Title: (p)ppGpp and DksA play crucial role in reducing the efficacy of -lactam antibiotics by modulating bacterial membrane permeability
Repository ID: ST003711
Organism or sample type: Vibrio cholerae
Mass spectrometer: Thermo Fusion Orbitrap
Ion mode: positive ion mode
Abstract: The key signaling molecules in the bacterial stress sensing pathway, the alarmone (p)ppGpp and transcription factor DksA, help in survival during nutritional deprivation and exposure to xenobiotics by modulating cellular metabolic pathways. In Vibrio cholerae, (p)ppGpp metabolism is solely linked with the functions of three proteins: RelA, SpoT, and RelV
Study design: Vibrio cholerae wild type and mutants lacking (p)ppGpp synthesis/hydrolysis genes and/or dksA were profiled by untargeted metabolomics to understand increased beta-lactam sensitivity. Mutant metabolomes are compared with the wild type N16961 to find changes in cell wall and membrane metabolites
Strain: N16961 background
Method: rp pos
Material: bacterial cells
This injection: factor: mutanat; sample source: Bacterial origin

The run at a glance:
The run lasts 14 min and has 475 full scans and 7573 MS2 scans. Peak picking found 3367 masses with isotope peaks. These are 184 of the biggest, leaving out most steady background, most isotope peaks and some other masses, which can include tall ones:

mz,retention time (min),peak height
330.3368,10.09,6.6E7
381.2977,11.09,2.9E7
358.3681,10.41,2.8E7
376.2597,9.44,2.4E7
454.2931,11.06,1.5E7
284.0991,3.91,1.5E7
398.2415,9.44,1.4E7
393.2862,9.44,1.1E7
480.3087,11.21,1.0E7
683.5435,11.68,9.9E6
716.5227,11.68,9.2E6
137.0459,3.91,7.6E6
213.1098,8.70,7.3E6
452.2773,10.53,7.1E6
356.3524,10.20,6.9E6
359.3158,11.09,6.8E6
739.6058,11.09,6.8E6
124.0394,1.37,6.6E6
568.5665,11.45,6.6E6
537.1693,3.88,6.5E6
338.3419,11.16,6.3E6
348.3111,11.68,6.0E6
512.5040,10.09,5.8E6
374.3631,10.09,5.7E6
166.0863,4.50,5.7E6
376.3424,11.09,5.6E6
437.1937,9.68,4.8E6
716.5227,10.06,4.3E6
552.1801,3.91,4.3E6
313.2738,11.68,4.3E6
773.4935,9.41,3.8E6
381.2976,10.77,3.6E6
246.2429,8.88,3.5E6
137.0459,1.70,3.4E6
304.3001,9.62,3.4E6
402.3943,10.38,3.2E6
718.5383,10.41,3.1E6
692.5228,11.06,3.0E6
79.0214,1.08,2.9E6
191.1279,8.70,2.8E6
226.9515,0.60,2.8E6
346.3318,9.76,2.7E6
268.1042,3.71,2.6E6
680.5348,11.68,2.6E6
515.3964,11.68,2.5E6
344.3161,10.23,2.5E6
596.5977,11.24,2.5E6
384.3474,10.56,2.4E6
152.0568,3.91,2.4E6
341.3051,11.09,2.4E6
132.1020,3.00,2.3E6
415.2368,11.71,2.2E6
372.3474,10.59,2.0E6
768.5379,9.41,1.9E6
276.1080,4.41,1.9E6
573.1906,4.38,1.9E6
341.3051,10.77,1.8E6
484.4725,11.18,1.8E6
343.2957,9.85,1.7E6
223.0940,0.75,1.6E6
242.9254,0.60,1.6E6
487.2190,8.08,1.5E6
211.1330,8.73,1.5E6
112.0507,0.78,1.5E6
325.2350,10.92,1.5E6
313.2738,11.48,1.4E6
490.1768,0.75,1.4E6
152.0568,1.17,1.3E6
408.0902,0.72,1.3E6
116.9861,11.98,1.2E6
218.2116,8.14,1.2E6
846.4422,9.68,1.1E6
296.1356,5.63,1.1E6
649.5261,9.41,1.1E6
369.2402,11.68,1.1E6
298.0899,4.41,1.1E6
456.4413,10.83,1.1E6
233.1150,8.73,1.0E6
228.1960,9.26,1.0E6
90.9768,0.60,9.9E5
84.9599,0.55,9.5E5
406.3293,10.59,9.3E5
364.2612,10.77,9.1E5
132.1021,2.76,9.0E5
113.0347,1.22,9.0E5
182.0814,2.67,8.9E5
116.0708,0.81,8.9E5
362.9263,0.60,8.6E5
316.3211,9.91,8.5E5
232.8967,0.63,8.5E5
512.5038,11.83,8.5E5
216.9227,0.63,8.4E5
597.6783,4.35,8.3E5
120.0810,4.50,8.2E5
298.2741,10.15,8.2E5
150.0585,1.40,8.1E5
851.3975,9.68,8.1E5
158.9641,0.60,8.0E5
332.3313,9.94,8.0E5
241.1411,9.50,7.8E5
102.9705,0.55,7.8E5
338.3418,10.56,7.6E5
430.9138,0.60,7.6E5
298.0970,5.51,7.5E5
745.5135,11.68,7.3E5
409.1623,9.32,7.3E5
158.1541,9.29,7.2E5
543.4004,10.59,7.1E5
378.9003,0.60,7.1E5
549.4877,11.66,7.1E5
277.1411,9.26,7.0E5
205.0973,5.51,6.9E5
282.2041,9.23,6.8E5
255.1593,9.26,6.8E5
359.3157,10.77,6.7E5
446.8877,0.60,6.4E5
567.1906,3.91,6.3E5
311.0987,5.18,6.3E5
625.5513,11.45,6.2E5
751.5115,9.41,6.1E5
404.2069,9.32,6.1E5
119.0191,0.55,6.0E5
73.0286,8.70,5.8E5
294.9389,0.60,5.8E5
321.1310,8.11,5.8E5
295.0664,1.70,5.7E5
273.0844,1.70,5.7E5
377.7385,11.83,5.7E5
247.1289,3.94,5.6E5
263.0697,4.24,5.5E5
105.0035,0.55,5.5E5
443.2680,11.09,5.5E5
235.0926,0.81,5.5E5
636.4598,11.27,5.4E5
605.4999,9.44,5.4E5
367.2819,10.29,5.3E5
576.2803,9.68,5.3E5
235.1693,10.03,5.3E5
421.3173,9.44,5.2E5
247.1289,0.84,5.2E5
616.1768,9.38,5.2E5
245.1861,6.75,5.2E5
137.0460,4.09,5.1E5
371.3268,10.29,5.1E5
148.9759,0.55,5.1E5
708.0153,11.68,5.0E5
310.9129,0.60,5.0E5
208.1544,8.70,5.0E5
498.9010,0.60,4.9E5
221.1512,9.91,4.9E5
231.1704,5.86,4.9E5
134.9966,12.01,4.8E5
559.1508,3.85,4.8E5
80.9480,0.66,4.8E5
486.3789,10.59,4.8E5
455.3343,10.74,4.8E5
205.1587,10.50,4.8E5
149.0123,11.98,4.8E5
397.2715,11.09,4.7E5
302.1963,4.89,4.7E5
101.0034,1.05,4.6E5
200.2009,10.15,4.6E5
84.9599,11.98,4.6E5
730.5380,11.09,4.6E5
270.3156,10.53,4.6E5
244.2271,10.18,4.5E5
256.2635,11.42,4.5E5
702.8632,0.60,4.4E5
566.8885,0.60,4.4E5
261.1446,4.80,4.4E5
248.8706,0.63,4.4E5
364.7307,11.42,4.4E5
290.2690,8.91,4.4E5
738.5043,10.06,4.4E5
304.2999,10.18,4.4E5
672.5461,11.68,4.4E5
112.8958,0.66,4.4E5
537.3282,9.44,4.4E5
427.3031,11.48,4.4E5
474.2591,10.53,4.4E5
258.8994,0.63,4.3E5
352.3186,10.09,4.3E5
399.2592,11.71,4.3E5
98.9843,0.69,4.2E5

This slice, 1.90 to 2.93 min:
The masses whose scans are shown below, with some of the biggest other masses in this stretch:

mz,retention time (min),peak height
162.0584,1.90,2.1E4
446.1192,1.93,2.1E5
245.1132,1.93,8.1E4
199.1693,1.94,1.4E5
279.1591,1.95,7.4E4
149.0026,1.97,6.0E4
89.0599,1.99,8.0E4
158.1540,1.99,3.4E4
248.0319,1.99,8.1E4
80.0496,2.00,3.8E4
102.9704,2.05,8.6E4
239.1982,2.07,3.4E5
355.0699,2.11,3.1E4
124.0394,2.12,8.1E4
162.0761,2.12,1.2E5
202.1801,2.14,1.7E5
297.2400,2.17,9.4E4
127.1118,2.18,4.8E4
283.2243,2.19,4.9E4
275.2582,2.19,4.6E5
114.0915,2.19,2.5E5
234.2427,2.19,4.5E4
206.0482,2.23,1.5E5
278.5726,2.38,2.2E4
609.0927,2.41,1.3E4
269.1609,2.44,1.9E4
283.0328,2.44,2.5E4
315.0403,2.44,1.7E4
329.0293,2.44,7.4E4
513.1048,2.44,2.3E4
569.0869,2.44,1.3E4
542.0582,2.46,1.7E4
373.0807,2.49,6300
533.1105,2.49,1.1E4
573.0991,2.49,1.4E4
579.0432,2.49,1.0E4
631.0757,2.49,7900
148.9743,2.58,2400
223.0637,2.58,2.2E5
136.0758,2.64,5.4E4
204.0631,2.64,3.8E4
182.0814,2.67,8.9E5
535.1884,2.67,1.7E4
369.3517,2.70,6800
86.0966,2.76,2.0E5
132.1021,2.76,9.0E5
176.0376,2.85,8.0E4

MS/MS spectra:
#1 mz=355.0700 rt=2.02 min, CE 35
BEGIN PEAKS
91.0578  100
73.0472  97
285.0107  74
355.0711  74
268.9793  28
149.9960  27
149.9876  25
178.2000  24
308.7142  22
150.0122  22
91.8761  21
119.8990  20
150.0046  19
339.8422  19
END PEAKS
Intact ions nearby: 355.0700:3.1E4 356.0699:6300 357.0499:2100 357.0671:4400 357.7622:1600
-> Reads as siloxane background ion. A better scan would help confirm this. Estimated probability 0.93.

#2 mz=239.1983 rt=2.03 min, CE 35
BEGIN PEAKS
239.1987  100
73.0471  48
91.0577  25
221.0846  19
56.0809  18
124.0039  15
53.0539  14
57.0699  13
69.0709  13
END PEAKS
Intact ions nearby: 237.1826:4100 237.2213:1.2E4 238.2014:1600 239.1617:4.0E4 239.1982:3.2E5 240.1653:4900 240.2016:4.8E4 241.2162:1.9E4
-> Reads as siloxane background ion. Estimated probability 0.95.

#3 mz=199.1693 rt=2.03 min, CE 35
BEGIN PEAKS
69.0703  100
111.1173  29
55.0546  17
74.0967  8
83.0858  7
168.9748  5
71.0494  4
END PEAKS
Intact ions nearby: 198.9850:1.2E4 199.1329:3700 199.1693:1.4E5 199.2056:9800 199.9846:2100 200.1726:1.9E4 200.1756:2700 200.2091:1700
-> Ion C12H23O2+, likely [M+H]+ of C12H22O2; structure open. Estimated probability 0.87.
Peak formulas, by exact mass:
  111.1173 C8H15+
  83.0858 C6H11+
  71.0494 C4H7O+
  69.0703 C5H9+
  55.0546 C4H7+

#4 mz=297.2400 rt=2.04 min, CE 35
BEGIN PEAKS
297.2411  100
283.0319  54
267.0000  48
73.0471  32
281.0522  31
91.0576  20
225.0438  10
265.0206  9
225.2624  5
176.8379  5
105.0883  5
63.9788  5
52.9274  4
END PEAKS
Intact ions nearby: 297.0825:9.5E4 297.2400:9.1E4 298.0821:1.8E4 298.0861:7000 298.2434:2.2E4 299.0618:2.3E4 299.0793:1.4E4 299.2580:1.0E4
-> Composition C16H34NaO3+; not identified further. Another ion of the same compound would help confirm this. Some main peaks are unassigned, so the spectrum may be mixed. The spectrum may be mixed.

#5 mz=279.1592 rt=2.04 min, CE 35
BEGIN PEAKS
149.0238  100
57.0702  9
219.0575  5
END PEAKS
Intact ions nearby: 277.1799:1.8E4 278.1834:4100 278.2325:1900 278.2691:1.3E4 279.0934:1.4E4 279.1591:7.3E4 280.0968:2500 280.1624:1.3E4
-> Likely Dibutyl phthalate, CCCCOC(=O)c1ccccc1C(=O)OCCCC or a close isomer (C16H22O4, [M+H]+). Estimated probability 0.82. Class: Benzene and substituted derivatives.
Peak formulas, by exact mass:
  149.0238 C8H5O3+
  57.0702 C4H9+

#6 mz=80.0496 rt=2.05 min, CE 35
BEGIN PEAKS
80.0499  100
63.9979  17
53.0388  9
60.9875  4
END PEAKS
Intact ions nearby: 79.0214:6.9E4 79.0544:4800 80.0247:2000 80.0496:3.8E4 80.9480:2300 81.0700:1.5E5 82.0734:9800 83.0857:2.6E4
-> Ion formula probably C5H6N+. A better scan would help confirm this.

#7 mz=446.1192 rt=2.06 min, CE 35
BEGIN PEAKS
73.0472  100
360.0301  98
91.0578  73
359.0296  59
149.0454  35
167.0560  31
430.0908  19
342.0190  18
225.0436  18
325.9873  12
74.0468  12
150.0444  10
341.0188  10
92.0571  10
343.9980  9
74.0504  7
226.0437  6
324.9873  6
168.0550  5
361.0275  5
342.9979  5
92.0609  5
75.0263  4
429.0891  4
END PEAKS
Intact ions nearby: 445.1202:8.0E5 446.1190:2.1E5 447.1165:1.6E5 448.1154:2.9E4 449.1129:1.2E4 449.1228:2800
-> Reads as siloxane background ion. Estimated probability 0.95.

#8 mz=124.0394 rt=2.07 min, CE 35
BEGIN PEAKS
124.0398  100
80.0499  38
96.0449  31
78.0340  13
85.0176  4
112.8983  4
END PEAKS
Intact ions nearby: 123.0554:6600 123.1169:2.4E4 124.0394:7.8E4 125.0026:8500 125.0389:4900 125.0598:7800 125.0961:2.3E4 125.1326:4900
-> [M+H]+ of C6H5NO2; a weak lead is nicotinic acid, O=C(O)c1cccnc1 or something close to it. Estimated probability 0.68. Class: Pyridines and derivatives.
Possible structures for C6H5NO2 [M+H]+ (probability):
  0.50 nicotinic acid, O=C(O)c1cccnc1
  0.14 Isonicotinic acid, O=C(O)c1ccncc1
  0.36 other
Peak formulas, by exact mass:
  124.0398 precursor
  96.0449 C5H6NO+
  80.0499 C5H6N+
  78.0340 C5H4N+

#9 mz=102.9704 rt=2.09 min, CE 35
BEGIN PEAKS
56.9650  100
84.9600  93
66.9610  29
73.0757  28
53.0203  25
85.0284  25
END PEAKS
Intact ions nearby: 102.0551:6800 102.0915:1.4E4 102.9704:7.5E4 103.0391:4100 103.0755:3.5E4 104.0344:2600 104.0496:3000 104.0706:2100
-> Reads as inorganic or metal-containing ion. Estimated probability 0.65.

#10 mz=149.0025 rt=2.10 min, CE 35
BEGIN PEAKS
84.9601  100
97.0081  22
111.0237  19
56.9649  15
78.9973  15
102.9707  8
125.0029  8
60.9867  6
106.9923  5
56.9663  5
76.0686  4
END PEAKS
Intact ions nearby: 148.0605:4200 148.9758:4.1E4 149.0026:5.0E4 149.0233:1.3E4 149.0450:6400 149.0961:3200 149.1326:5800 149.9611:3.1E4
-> Reads as calcium adduct ion (CaC5H5N2O+). Estimated probability 0.70. The spectrum may be mixed.

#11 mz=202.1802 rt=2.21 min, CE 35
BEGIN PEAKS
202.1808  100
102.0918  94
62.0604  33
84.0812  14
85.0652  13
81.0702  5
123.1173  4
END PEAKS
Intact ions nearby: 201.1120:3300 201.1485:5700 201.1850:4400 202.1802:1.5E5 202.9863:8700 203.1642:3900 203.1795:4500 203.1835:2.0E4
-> 4-Hydroxy-1-(2-hydroxyethyl)-2,2,6,6-tetramethylpiperidine, C11H23NO2, [M+H]+, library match (level 2). SMILES CC1(C)CC(O)CC(C)(C)N1CCO.
Peak formulas, by exact mass:
  202.1808 precursor
  123.1173 C9H15+
  102.0918 C5H12NO+
  85.0652 C5H9O+
  84.0812 C5H10N+ tetrahydropyridinium (piperidine type)
  81.0702 C6H9+
  62.0604 C2H8NO+

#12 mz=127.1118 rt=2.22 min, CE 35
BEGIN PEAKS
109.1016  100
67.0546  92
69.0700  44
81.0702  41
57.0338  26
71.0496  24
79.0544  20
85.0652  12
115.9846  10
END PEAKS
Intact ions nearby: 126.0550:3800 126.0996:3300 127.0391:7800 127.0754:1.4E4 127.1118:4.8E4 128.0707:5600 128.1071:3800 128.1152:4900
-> Ion C8H15O+, likely [M+H]+ of C8H14O; structure open. Estimated probability 0.92.
Peak formulas, by exact mass:
  109.1016 C8H13+
  85.0652 C5H9O+
  81.0702 C6H9+
  79.0544 C6H7+
  71.0496 C4H7O+
  69.0700 C5H9+
  67.0546 C5H7+
  57.0338 C3H5O+

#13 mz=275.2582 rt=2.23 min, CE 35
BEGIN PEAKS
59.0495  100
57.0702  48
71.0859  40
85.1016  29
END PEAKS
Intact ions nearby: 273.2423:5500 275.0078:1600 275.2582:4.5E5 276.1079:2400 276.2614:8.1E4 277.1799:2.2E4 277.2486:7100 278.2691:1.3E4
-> Ion C16H35O3+, likely [M+H]+ of C16H34O3; structure open. Estimated probability 0.99.
Possible structures for C16H34O3 [M+H]+ (probability):
  0.11 1-(1-decoxypropan-2-yloxy)propan-2-ol, CCCCCCCCCCOCC(C)OCC(C)O
  0.08 CC(C)CCCC(C)CCOCC(C)OCC(C)O (in silico)
  0.81 other
Peak formulas, by exact mass:
  85.1016 C6H13+
  71.0859 C5H11+
  59.0495 C3H7O+
  57.0702 C4H9+

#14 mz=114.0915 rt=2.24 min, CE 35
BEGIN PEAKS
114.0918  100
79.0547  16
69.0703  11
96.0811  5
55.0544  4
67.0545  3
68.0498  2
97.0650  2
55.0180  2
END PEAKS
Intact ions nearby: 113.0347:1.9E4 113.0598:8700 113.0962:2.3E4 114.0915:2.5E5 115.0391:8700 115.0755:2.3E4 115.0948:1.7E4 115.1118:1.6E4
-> Composition C6H12NO+; not identified further. Estimated probability 1.00.
Peak formulas, by exact mass:
  114.0918 precursor
  97.0650 C6H9O+
  96.0811 C6H10N+
  79.0547 C6H7+
  69.0703 C5H9+
  68.0498 C4H6N+
  67.0545 C5H7+
  55.0544 C4H7+
  55.0180 C3H3O+

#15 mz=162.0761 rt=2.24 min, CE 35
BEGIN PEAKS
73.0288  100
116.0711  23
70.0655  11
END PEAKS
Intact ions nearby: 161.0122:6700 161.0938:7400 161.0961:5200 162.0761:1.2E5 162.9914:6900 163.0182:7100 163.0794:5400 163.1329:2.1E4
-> Composition C6H12NO4+; not identified further. Estimated probability 0.99.
Peak formulas, by exact mass:
  116.0711 C5H10NO2+
  73.0288 C3H5O2+
  70.0655 C4H8N+

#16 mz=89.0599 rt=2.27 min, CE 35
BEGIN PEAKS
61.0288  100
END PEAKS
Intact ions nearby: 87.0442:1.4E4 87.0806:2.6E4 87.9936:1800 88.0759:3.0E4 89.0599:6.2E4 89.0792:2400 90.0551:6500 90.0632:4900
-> Composition C4H9O2+; not identified further. Estimated probability 0.98.
Peak formulas, by exact mass:
  61.0288 C2H5O2+

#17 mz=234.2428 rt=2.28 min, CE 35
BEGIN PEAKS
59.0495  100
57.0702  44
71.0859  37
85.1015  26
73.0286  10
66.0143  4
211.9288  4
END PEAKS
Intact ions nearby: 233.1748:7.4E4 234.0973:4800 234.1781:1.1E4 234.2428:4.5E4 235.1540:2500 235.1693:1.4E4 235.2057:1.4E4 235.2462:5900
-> Ion C13H32NO2+, likely [M+NH4]+ of C13H28O2; structure open. Estimated probability 0.92.
Peak formulas, by exact mass:
  85.1015 C6H13+
  71.0859 C5H11+
  59.0495 C3H7O+
  57.0702 C4H9+

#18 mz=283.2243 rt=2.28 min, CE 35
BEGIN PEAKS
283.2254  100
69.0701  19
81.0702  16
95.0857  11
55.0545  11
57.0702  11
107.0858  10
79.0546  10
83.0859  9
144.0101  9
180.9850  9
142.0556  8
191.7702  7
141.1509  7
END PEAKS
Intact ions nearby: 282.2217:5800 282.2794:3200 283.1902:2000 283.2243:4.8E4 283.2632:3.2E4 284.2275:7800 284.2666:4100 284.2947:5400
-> Ion C15H32NaO3+, likely [M+Na]+ of C15H32O3; structure open. Another ion of the same compound would help confirm this. Estimated probability 0.90.
Peak formulas, by exact mass:
  283.2254 precursor
  107.0858 C8H11+
  95.0857 C7H11+
  83.0859 C6H11+
  81.0702 C6H9+
  79.0546 C6H7+
  69.0701 C5H9+
  57.0702 C4H9+
  55.0545 C4H7+

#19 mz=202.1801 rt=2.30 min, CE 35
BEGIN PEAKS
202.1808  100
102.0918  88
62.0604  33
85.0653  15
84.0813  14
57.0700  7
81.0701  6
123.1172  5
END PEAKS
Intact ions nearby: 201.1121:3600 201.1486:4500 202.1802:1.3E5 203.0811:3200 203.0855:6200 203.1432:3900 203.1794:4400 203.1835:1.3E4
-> C11H23NO2, seen as [M+H]+. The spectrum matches 4-Hydroxy-1-(2-hydroxyethyl)-2,2,6,6-tetramethylpiperidine, C1(C)(C)CC(O)CC(C)(C)N1CCO (MSI level 2).
Peak formulas, by exact mass:
  202.1808 precursor
  123.1172 C9H15+
  102.0918 C5H12NO+
  85.0653 C5H9O+
  84.0813 C5H10N+ tetrahydropyridinium (piperidine type)
  81.0701 C6H9+
  62.0604 C2H8NO+
  57.0700 C4H9+

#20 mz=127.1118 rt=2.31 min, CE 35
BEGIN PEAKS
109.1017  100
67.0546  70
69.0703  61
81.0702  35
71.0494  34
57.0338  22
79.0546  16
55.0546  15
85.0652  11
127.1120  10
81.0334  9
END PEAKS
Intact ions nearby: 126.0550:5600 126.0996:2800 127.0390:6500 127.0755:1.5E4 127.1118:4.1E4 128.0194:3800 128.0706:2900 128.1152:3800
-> Ion C8H15O+, likely [M+H]+ of C8H14O; structure open. Estimated probability 0.92.
Peak formulas, by exact mass:
  127.1120 precursor
  109.1017 C8H13+
  85.0652 C5H9O+
  81.0702 C6H9+
  79.0546 C6H7+
  71.0494 C4H7O+
  69.0703 C5H9+
  67.0546 C5H7+
  57.0338 C3H5O+
  55.0546 C4H7+

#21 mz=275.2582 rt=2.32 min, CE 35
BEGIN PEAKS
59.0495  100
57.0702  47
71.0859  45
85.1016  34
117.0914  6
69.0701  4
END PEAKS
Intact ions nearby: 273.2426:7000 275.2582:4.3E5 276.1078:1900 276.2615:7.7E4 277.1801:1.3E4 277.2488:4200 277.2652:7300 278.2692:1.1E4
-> Ion C16H35O3+, likely [M+H]+ of C16H34O3; structure open. Estimated probability 0.99.
Possible structures for C16H34O3 [M+H]+ (probability):
  0.11 1-(1-decoxypropan-2-yloxy)propan-2-ol, CCCCCCCCCCOCC(C)OCC(C)O
  0.08 CC(C)CCCC(C)CCOCC(C)OCC(C)O (in silico)
  0.81 other
Peak formulas, by exact mass:
  117.0914 C6H13O2+
  85.1016 C6H13+
  71.0859 C5H11+
  69.0701 C5H9+
  59.0495 C3H7O+
  57.0702 C4H9+

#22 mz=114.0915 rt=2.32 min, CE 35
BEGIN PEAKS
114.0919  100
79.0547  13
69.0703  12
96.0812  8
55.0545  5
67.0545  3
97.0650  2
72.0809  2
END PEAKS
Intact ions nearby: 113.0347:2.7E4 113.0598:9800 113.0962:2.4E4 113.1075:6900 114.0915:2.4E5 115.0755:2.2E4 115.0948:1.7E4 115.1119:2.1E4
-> Composition C6H12NO+; not identified further. Estimated probability 1.00.
Peak formulas, by exact mass:
  114.0919 precursor
  97.0650 C6H9O+
  96.0812 C6H10N+
  79.0547 C6H7+
  72.0809 C4H10N+
  69.0703 C5H9+
  67.0545 C5H7+
  55.0545 C4H7+

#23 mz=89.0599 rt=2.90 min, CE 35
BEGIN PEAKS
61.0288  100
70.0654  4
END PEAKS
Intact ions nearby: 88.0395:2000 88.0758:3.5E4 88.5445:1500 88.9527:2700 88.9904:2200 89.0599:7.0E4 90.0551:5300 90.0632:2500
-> Ion C4H9O2+, likely [M+H]+ of C4H8O2; structure open. Estimated probability 0.77.
Possible structures for C4H8O2 [M+H]+ (probability):
  0.36 Ethyl acetate, CCOC(C)=O
  0.08 Isopropyl formate, CC(C)OC=O
  0.56 other
Peak formulas, by exact mass:
  61.0288 C2H5O2+

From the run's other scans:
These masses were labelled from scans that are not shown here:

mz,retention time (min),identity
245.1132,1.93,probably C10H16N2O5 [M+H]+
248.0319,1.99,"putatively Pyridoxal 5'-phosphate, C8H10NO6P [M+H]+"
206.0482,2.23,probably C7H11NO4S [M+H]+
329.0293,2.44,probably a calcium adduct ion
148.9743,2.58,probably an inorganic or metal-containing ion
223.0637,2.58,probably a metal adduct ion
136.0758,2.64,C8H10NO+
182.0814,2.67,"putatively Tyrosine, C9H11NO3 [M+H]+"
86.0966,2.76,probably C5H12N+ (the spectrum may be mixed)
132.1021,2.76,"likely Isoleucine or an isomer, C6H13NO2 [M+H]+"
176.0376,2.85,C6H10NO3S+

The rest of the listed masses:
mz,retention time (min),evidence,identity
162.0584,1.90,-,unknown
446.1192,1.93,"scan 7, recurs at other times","probably a siloxane background ion (perhaps background, or a peak's tail)"
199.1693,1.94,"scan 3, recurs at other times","probably C12H22O2 [M+H]+ (perhaps background, or a peak's tail)"
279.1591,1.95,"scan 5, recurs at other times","likely Dibutyl phthalate or an isomer, C16H22O4 [M+H]+, usually a lab contaminant (perhaps background, or a peak's tail)"
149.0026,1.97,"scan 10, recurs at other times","probably a calcium adduct ion (perhaps background, or a peak's tail)"
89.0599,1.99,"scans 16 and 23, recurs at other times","probably C4H8O2 [M+H]+ (perhaps background, or a peak's tail)"
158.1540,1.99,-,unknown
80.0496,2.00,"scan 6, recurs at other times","tentatively C5H6N+ (perhaps background, or a peak's tail)"
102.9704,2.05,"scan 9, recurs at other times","probably an inorganic or metal-containing ion (perhaps background, or a peak's tail)"
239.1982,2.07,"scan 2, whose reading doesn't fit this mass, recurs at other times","unknown (perhaps background, or a peak's tail)"
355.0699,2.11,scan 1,probably a siloxane background ion
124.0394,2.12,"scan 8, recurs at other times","tentatively nicotinic acid or an isomer, C6H5NO2 [M+H]+ (perhaps background, or a peak's tail)"
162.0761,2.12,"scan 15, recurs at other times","C6H12NO4+ (perhaps background, or a peak's tail)"
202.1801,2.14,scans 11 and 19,"putatively 4-Hydroxy-1-(2-hydroxyethyl)-2,2,6,6-tetramethylpiperidine, C11H23NO2 [M+H]+, usually a lab contaminant"
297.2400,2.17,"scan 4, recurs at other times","probably C16H34NaO3+ (the spectrum may be mixed) (perhaps background, or a peak's tail)"
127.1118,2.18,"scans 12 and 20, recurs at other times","probably C8H14O [M+H]+ (perhaps background, or a peak's tail)"
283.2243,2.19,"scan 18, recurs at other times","probably C15H32O3 [M+Na]+ (perhaps background, or a peak's tail)"
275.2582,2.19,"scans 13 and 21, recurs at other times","probably C16H34O3 [M+H]+ (perhaps background, or a peak's tail)"
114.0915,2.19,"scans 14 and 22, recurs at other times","C6H12NO+ (perhaps background, or a peak's tail)"
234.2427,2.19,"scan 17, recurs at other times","probably C13H28O2 [M+NH4]+ (perhaps background, or a peak's tail)"
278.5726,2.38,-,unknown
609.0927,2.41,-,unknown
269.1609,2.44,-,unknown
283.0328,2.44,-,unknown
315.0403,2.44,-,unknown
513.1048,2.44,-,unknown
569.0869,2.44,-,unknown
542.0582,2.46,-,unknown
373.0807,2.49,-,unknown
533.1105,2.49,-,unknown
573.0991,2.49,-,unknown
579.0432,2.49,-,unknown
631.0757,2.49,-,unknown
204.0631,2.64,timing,probably [M+Na]+ of the molecule that gives 182.0814 (putatively Tyrosine)
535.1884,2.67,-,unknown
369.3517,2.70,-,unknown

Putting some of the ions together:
- At 2.67 min, 2 masses probably come from one molecule, putatively Tyrosine (C9H11NO3): 182.0814 [M+H]+ and 204.0631 [M+Na]+.